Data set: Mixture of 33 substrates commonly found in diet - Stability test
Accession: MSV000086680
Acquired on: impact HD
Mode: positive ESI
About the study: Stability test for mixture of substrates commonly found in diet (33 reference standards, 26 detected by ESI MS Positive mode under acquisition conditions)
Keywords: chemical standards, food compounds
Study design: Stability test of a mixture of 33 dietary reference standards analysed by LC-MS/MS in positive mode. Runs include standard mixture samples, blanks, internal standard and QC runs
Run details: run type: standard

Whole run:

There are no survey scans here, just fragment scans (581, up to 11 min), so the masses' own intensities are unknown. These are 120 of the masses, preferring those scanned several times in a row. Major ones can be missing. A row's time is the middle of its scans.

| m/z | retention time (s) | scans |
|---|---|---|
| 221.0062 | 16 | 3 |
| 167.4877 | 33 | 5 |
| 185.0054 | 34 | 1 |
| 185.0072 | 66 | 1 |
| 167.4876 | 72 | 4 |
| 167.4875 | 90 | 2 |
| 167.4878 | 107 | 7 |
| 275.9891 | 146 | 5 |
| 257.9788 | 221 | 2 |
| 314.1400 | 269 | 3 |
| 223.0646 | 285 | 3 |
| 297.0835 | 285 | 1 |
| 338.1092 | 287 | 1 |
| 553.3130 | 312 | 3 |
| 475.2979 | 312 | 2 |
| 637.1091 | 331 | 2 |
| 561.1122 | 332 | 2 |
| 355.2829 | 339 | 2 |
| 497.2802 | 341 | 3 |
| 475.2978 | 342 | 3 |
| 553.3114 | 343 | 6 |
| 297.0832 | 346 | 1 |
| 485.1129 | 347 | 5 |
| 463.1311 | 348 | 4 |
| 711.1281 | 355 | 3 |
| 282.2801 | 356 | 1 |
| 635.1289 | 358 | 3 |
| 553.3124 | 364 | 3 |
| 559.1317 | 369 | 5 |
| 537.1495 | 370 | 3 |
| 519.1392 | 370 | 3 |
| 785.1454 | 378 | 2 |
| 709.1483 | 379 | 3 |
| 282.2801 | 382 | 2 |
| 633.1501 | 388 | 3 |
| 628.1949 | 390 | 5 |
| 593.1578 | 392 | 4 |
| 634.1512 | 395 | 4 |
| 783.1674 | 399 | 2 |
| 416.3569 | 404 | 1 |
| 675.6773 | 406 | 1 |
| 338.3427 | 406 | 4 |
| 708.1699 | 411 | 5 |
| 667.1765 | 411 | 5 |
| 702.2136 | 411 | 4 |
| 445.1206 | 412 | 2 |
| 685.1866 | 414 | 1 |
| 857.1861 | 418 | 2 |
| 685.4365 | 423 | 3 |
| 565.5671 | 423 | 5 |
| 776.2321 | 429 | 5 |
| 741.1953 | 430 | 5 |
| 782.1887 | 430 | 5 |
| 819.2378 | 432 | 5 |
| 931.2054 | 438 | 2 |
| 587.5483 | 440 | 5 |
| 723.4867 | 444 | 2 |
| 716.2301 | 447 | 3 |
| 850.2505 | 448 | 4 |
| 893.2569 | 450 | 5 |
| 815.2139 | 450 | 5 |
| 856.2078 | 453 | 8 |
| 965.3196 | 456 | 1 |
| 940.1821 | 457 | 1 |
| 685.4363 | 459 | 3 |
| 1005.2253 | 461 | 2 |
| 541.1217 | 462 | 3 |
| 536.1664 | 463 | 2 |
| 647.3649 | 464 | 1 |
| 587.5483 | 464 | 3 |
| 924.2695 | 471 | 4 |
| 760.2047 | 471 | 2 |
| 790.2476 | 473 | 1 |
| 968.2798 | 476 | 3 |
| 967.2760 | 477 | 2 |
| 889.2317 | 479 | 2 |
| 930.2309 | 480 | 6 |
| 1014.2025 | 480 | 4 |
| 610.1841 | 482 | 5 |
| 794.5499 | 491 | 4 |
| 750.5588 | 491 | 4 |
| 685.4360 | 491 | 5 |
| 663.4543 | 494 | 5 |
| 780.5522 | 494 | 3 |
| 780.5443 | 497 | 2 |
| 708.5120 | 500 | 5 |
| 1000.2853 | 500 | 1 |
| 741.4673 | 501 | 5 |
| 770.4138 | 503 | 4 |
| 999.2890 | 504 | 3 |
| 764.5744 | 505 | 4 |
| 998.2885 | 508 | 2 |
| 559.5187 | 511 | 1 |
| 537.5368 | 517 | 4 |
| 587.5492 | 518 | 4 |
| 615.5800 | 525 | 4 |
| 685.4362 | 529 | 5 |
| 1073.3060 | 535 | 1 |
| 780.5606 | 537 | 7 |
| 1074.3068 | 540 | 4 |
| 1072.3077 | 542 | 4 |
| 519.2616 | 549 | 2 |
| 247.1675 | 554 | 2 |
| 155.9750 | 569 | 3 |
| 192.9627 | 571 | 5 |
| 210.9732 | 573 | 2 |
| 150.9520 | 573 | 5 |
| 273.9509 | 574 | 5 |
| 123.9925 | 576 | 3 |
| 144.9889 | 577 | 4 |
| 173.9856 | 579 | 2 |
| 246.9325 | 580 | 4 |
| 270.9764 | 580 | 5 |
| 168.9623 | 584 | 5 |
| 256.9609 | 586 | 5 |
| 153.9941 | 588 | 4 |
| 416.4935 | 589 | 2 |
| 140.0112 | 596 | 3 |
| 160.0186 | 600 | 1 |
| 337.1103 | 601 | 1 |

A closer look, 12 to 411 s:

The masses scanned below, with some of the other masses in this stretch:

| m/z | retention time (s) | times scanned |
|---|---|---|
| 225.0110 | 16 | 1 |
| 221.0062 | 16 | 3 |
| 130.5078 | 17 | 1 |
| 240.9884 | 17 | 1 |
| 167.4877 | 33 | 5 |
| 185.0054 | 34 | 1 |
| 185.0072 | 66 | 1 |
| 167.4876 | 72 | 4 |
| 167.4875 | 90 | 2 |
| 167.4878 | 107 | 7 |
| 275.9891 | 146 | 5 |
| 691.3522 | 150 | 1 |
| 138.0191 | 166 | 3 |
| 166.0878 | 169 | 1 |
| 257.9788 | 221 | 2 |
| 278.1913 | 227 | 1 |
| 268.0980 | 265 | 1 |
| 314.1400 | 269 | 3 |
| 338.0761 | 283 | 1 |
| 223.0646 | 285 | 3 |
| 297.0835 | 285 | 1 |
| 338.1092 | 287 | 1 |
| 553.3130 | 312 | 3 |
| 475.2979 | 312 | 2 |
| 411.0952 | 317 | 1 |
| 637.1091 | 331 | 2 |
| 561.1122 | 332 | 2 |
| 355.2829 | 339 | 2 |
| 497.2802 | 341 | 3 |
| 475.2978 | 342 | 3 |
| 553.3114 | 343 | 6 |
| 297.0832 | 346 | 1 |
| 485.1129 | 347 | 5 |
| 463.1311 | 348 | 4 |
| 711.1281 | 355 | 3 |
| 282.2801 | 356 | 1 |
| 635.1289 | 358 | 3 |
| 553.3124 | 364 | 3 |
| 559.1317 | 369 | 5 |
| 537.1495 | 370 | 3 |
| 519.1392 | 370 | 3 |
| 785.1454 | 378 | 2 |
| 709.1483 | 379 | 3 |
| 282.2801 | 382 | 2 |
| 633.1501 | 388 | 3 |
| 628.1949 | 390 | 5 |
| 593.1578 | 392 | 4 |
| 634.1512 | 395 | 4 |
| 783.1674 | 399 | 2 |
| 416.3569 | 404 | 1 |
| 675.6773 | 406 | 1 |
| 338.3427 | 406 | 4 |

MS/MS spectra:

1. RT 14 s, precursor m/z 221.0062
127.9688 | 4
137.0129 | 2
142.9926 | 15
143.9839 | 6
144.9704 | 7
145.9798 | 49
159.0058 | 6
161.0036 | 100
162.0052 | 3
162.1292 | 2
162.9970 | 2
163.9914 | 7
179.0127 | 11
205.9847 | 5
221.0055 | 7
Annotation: Ranked ion formulas (unconfirmed): C6H9N2O3S2+ 0.18.

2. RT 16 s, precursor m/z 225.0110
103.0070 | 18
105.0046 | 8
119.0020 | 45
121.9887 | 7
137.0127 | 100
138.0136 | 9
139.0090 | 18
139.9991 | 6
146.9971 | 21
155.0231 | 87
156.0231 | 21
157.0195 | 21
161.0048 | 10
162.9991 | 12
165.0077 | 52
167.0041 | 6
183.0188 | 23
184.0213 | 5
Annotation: Likely formula C7H10N2O2S ([M+K]+, ion C7H10KN2O2S+). Estimated probability 0.82.
Peak assignments:
  167.0041: C5H8KN2S+ (loss of C2H2O2)
  165.0077: C5H6KN2O2+ (loss of C2H4S)
  157.0195: C6H7NO2S+•
  155.0231: C4H8KN2O2+ (loss of C3H2S)
  146.9971: C5H4KN2O+ (loss of C2H6OS)
  139.0090: C6H5NOS+•
  137.0127: C4H6KN2O+ (loss of C3H4OS)
  119.0020: C4H4KN2+ (loss of C3H6O2S)

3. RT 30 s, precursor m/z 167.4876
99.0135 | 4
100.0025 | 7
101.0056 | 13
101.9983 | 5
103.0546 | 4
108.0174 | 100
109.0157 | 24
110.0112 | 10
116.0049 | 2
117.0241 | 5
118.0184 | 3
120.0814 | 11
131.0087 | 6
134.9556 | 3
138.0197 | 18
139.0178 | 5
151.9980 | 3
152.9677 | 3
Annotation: No annotation.

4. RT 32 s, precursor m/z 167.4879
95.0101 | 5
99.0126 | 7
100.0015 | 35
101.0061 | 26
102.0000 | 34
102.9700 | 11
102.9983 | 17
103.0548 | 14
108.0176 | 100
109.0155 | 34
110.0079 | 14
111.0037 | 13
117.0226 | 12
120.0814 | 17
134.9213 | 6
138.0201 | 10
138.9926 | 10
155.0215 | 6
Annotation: Unknown.

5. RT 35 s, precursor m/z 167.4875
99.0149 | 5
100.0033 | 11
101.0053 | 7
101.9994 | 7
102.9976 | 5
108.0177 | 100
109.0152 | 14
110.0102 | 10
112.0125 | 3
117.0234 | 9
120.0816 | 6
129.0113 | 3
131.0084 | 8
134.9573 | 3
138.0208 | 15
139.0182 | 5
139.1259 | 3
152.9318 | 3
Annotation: No annotation.

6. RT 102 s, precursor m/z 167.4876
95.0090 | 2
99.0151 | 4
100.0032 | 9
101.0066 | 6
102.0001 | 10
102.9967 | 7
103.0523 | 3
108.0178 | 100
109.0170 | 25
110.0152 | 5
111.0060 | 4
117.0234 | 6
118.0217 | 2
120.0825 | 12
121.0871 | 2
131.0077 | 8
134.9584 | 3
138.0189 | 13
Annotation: No annotation.

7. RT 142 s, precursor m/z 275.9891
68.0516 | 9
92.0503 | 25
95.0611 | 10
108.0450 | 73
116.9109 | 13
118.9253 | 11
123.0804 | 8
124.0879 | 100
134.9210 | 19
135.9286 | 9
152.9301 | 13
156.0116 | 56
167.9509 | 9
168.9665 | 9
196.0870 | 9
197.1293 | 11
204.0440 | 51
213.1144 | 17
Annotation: Unknown.

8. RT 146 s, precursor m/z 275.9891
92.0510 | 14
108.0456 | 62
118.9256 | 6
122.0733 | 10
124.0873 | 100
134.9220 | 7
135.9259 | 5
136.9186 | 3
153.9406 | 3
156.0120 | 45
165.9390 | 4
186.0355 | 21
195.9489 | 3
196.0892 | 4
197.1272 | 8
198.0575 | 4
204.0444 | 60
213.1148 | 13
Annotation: Best ion formula, uncertain: C9H7N3NaO2S2+. This ion alone may not settle the call. Some main peaks are unassigned, so the spectrum may be mixed.

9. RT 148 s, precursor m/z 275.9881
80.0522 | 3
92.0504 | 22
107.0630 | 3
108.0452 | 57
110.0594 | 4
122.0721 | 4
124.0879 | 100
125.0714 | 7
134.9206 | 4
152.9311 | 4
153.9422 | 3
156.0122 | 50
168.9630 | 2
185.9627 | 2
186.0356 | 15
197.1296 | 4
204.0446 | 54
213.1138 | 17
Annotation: Best ion formula, uncertain: C9H7N3NaO2S2+. This ion alone may not settle the call. Some main peaks are unassigned, so the spectrum may be mixed.

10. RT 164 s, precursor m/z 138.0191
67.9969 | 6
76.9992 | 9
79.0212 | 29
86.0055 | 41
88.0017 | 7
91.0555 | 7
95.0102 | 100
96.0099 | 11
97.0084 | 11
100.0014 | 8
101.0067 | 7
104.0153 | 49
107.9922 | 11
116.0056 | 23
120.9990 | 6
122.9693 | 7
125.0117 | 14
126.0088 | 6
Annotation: Mass differences fit C2H2O to 96.0099.

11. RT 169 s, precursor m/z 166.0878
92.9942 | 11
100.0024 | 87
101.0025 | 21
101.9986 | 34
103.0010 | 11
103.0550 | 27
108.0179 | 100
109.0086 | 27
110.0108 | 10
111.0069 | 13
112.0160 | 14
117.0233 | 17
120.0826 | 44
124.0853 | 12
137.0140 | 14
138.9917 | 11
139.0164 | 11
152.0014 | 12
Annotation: Mass differences fit CH2O2 to 120.0826.

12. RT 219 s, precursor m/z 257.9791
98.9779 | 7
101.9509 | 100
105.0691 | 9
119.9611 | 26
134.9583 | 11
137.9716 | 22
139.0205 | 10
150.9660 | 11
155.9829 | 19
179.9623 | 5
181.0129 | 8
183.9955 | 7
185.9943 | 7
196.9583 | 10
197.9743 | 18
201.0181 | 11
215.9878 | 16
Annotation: Likely inorganic or metal-containing ion. Estimated probability 0.80.

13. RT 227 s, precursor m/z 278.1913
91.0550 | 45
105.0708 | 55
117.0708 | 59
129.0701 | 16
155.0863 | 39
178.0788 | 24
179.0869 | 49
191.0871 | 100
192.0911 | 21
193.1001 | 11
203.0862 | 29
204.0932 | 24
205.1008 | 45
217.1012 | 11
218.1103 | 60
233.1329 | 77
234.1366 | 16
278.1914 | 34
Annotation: The ion is C20H24N+. Estimated probability 1.00. Likely class: Dibenzocycloheptenes.
Peak assignments:
  278.1914: precursor
  233.1329: C18H17+ (loss of C2H7N)
  218.1103: C17H14+•
  191.0871: C15H11+ (loss of C5H13N)
  179.0869: C14H11+ (loss of C6H13N)
  178.0788: C14H10+•
  155.0863: C12H11+ (loss of C8H13N)
  129.0701: C10H9+ (loss of C10H15N)
  117.0708: C9H9+ (loss of C11H15N)
  105.0708: C8H9+ (loss of C12H15N)
  91.0550: C7H7+ (loss of C13H17N)

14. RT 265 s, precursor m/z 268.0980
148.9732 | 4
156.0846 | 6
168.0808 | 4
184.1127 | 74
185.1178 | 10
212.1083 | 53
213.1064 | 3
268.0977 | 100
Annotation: The ion is C16H14NO3+. Estimated probability 0.99. Likely class: Coumarins and derivatives. May be an in-source fragment.
Peak assignments:
  268.0977: precursor
  212.1083: C14H14NO+ (loss of C2O2)
  184.1127: C13H14N+ (loss of C3O3)
  168.0808: C12H10N+ (loss of C4H4O3)

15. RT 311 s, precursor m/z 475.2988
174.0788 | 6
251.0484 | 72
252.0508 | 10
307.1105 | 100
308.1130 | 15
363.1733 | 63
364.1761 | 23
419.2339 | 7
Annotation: Likely formula C28H43O4P ([M+H]+, ion C28H44O4P+). Estimated probability 0.90. Likely class: Organic phosphoric acids and derivatives.
Peak assignments:
  363.1733: C20H28O4P+ (loss of C8H16)
  307.1105: C16H20O4P+ (loss of C12H24)
  251.0484: C12H12O4P+

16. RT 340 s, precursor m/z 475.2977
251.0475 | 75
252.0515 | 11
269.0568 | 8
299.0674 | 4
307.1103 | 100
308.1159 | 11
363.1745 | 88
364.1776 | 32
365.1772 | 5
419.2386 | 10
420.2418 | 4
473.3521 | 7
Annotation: Likely formula C28H43O4P ([M+H]+, ion C28H44O4P+). Estimated probability 0.90. Likely class: Organic phosphoric acids and derivatives.
Peak assignments:
  419.2386: C24H36O4P+ (loss of C4H8)
  363.1745: C20H28O4P+ (loss of C8H16)
  307.1103: C16H20O4P+ (loss of C12H24)
  251.0475: C12H12O4P+

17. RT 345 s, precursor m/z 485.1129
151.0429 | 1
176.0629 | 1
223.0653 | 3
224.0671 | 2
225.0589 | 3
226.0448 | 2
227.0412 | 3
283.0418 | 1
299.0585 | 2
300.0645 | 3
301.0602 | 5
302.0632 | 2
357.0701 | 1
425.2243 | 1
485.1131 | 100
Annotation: The ion is C23H21F3N2NaO3S+. This ion alone may not settle the call. Estimated probability 0.90.
Peak assignments:
  485.1131: precursor
  226.0448: C12H7F2NNa+
  225.0589: C11H13O3S+
  224.0671: C10H10F3NNa+
  151.0429: C5H11O3S+

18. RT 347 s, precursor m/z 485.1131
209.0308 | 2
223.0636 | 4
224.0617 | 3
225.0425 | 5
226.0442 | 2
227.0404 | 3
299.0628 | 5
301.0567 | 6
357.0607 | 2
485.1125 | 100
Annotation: Likely siloxane background ion. Estimated probability 0.90.

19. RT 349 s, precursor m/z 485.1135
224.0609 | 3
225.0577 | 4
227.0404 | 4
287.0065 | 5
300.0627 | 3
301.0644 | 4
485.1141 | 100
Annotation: The ion is C23H21F3N2NaO3S+. This ion alone may not settle the call. Estimated probability 0.90.

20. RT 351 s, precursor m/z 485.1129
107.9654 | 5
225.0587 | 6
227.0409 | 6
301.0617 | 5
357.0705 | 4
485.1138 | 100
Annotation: The ion is C23H21F3N2NaO3S+. This ion alone may not settle the call. Estimated probability 0.90.

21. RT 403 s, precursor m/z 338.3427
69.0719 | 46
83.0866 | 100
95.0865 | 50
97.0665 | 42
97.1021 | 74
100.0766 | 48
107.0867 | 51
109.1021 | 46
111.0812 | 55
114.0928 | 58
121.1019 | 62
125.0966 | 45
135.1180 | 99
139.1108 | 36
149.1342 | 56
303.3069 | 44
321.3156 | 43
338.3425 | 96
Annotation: The ion is C22H44NO+. Estimated probability 1.00. Likely class: Fatty Acyls.
Peak assignments:
  338.3425: precursor
  321.3156: C22H41O+ (loss of NH3)
  303.3069: C22H39+ (loss of H2O + NH3)
  149.1342: C11H17+
  135.1180: C10H15+
  125.0966: C8H13O+
  121.1019: C9H13+
  114.0928: C6H12NO+
  111.0812: C7H11O+
  109.1021: C8H13+
  107.0867: C8H11+
  100.0766: C5H10NO+
  97.1021: C7H13+
  97.0665: C6H9O+
  95.0865: C7H11+
  83.0866: C6H11+

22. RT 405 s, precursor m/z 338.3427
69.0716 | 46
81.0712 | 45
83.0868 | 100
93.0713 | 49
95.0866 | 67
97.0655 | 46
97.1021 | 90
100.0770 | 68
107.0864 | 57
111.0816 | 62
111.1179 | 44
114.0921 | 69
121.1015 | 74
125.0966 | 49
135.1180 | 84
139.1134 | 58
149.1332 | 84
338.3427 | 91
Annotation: The ion is C22H44NO+. Estimated probability 1.00. Likely class: Fatty Acyls.
Peak assignments:
  338.3427: precursor
  149.1332: C11H17+
  139.1134: C9H15O+ (loss of C13H29N)
  135.1180: C10H15+
  125.0966: C8H13O+
  121.1015: C9H13+
  114.0921: C6H12NO+
  111.1179: C8H15+
  111.0816: C7H11O+
  107.0864: C8H11+
  100.0770: C5H10NO+
  97.1021: C7H13+
  97.0655: C6H9O+
  95.0866: C7H11+
  93.0713: C7H9+
  83.0868: C6H11+
  81.0712: C6H9+

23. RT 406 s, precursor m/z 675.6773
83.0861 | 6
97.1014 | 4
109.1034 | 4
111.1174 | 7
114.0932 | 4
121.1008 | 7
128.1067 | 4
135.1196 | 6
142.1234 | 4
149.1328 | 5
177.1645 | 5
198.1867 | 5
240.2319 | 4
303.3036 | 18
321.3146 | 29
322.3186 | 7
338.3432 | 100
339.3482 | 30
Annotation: The ion is C44H87N2O2+. Estimated probability 0.99. Likely class: Fatty Acyls.
Peak assignments:
  338.3432: C22H44NO+
  303.3036: C17H39N2O2+
  198.1867: C12H24NO+
  177.1645: C13H21+
  149.1328: C11H17+
  142.1234: C8H16NO+
  114.0932: C6H12NO+
  111.1174: C8H15+
  97.1014: C7H13+
  83.0861: C6H11+

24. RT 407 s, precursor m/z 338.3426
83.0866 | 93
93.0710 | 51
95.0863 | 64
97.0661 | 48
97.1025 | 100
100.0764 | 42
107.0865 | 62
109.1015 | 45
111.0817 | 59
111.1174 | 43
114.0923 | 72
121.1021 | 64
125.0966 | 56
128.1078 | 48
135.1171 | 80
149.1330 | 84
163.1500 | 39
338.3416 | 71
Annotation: The ion is C22H44NO+. Estimated probability 1.00. Likely class: Fatty Acyls.
Peak assignments:
  338.3416: precursor
  163.1500: C12H19+
  149.1330: C11H17+
  135.1171: C10H15+
  128.1078: C7H14NO+
  125.0966: C8H13O+
  121.1021: C9H13+
  114.0923: C6H12NO+
  111.1174: C8H15+
  111.0817: C7H11O+
  109.1015: C8H13+
  107.0865: C8H11+
  100.0764: C5H10NO+
  97.1025: C7H13+
  97.0661: C6H9O+
  95.0863: C7H11+
  93.0710: C7H9+
  83.0866: C6H11+

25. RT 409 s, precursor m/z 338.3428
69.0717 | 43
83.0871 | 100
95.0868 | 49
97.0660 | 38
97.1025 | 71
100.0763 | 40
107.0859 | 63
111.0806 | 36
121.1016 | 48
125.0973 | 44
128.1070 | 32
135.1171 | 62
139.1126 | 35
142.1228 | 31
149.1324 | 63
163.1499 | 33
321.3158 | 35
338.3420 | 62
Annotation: The ion is C22H44NO+. Estimated probability 1.00. Likely class: Fatty Acyls.
Peak assignments:
  338.3420: precursor
  321.3158: C22H41O+ (loss of NH3)
  163.1499: C12H19+
  149.1324: C11H17+
  142.1228: C8H16NO+ (loss of C14H28)
  139.1126: C9H15O+ (loss of C13H29N)
  135.1171: C10H15+
  128.1070: C7H14NO+
  125.0973: C8H13O+
  121.1016: C9H13+
  111.0806: C7H11O+
  107.0859: C8H11+
  100.0763: C5H10NO+
  97.1025: C7H13+
  97.0660: C6H9O+
  95.0868: C7H11+
  83.0871: C6H11+

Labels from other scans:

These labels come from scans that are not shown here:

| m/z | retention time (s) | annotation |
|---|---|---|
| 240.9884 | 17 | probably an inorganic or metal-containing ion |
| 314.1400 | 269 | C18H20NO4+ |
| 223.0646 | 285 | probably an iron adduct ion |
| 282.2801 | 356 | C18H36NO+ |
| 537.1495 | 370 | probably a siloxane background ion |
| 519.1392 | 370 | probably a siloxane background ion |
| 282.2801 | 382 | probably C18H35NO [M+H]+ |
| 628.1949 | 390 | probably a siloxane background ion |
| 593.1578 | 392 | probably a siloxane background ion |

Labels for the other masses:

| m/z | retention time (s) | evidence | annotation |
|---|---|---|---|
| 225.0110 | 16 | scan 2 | probably C7H10N2O2S [M+K]+ |
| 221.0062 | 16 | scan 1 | unassigned |
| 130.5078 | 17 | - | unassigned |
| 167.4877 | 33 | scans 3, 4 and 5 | unassigned |
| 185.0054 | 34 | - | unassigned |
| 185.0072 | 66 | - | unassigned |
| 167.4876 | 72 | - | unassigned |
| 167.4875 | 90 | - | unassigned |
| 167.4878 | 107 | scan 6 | unassigned |
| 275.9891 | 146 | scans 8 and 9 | tentatively C9H7N3NaO2S2+ (the spectrum may be mixed) |
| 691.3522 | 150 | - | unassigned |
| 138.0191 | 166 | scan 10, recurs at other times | unassigned (perhaps background, or a peak's tail) |
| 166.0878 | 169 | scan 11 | unassigned |
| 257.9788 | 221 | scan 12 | probably an inorganic or metal-containing ion |
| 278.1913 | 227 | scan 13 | C20H24N+ |
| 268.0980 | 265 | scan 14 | C16H14NO3+ |
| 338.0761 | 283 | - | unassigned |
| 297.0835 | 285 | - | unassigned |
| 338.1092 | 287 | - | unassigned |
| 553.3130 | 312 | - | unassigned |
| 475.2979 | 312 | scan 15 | probably C28H43O4P [M+H]+ |
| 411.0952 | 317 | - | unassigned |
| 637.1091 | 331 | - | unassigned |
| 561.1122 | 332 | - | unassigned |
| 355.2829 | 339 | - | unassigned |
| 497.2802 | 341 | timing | probably [M+Na]+ of the molecule that gives 475.2978 (C28H43O4P) |
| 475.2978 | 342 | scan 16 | probably C28H43O4P [M+H]+ |
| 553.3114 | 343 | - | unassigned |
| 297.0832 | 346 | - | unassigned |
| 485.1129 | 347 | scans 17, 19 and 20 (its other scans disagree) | probably C23H21F3N2NaO3S+ |
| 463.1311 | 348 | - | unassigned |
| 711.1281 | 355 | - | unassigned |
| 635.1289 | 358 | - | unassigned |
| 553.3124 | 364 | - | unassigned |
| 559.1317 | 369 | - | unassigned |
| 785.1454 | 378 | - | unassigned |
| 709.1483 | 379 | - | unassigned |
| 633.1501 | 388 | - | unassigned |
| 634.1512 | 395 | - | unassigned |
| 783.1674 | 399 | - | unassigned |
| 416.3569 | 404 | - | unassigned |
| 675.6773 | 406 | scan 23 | C44H87N2O2+ |
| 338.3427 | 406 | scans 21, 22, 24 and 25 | C22H44NO+ |

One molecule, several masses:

- At 342 s, 2 masses probably come from one molecule, C28H43O4P: 475.2978 [M+H]+ and 497.2802 [M+Na]+.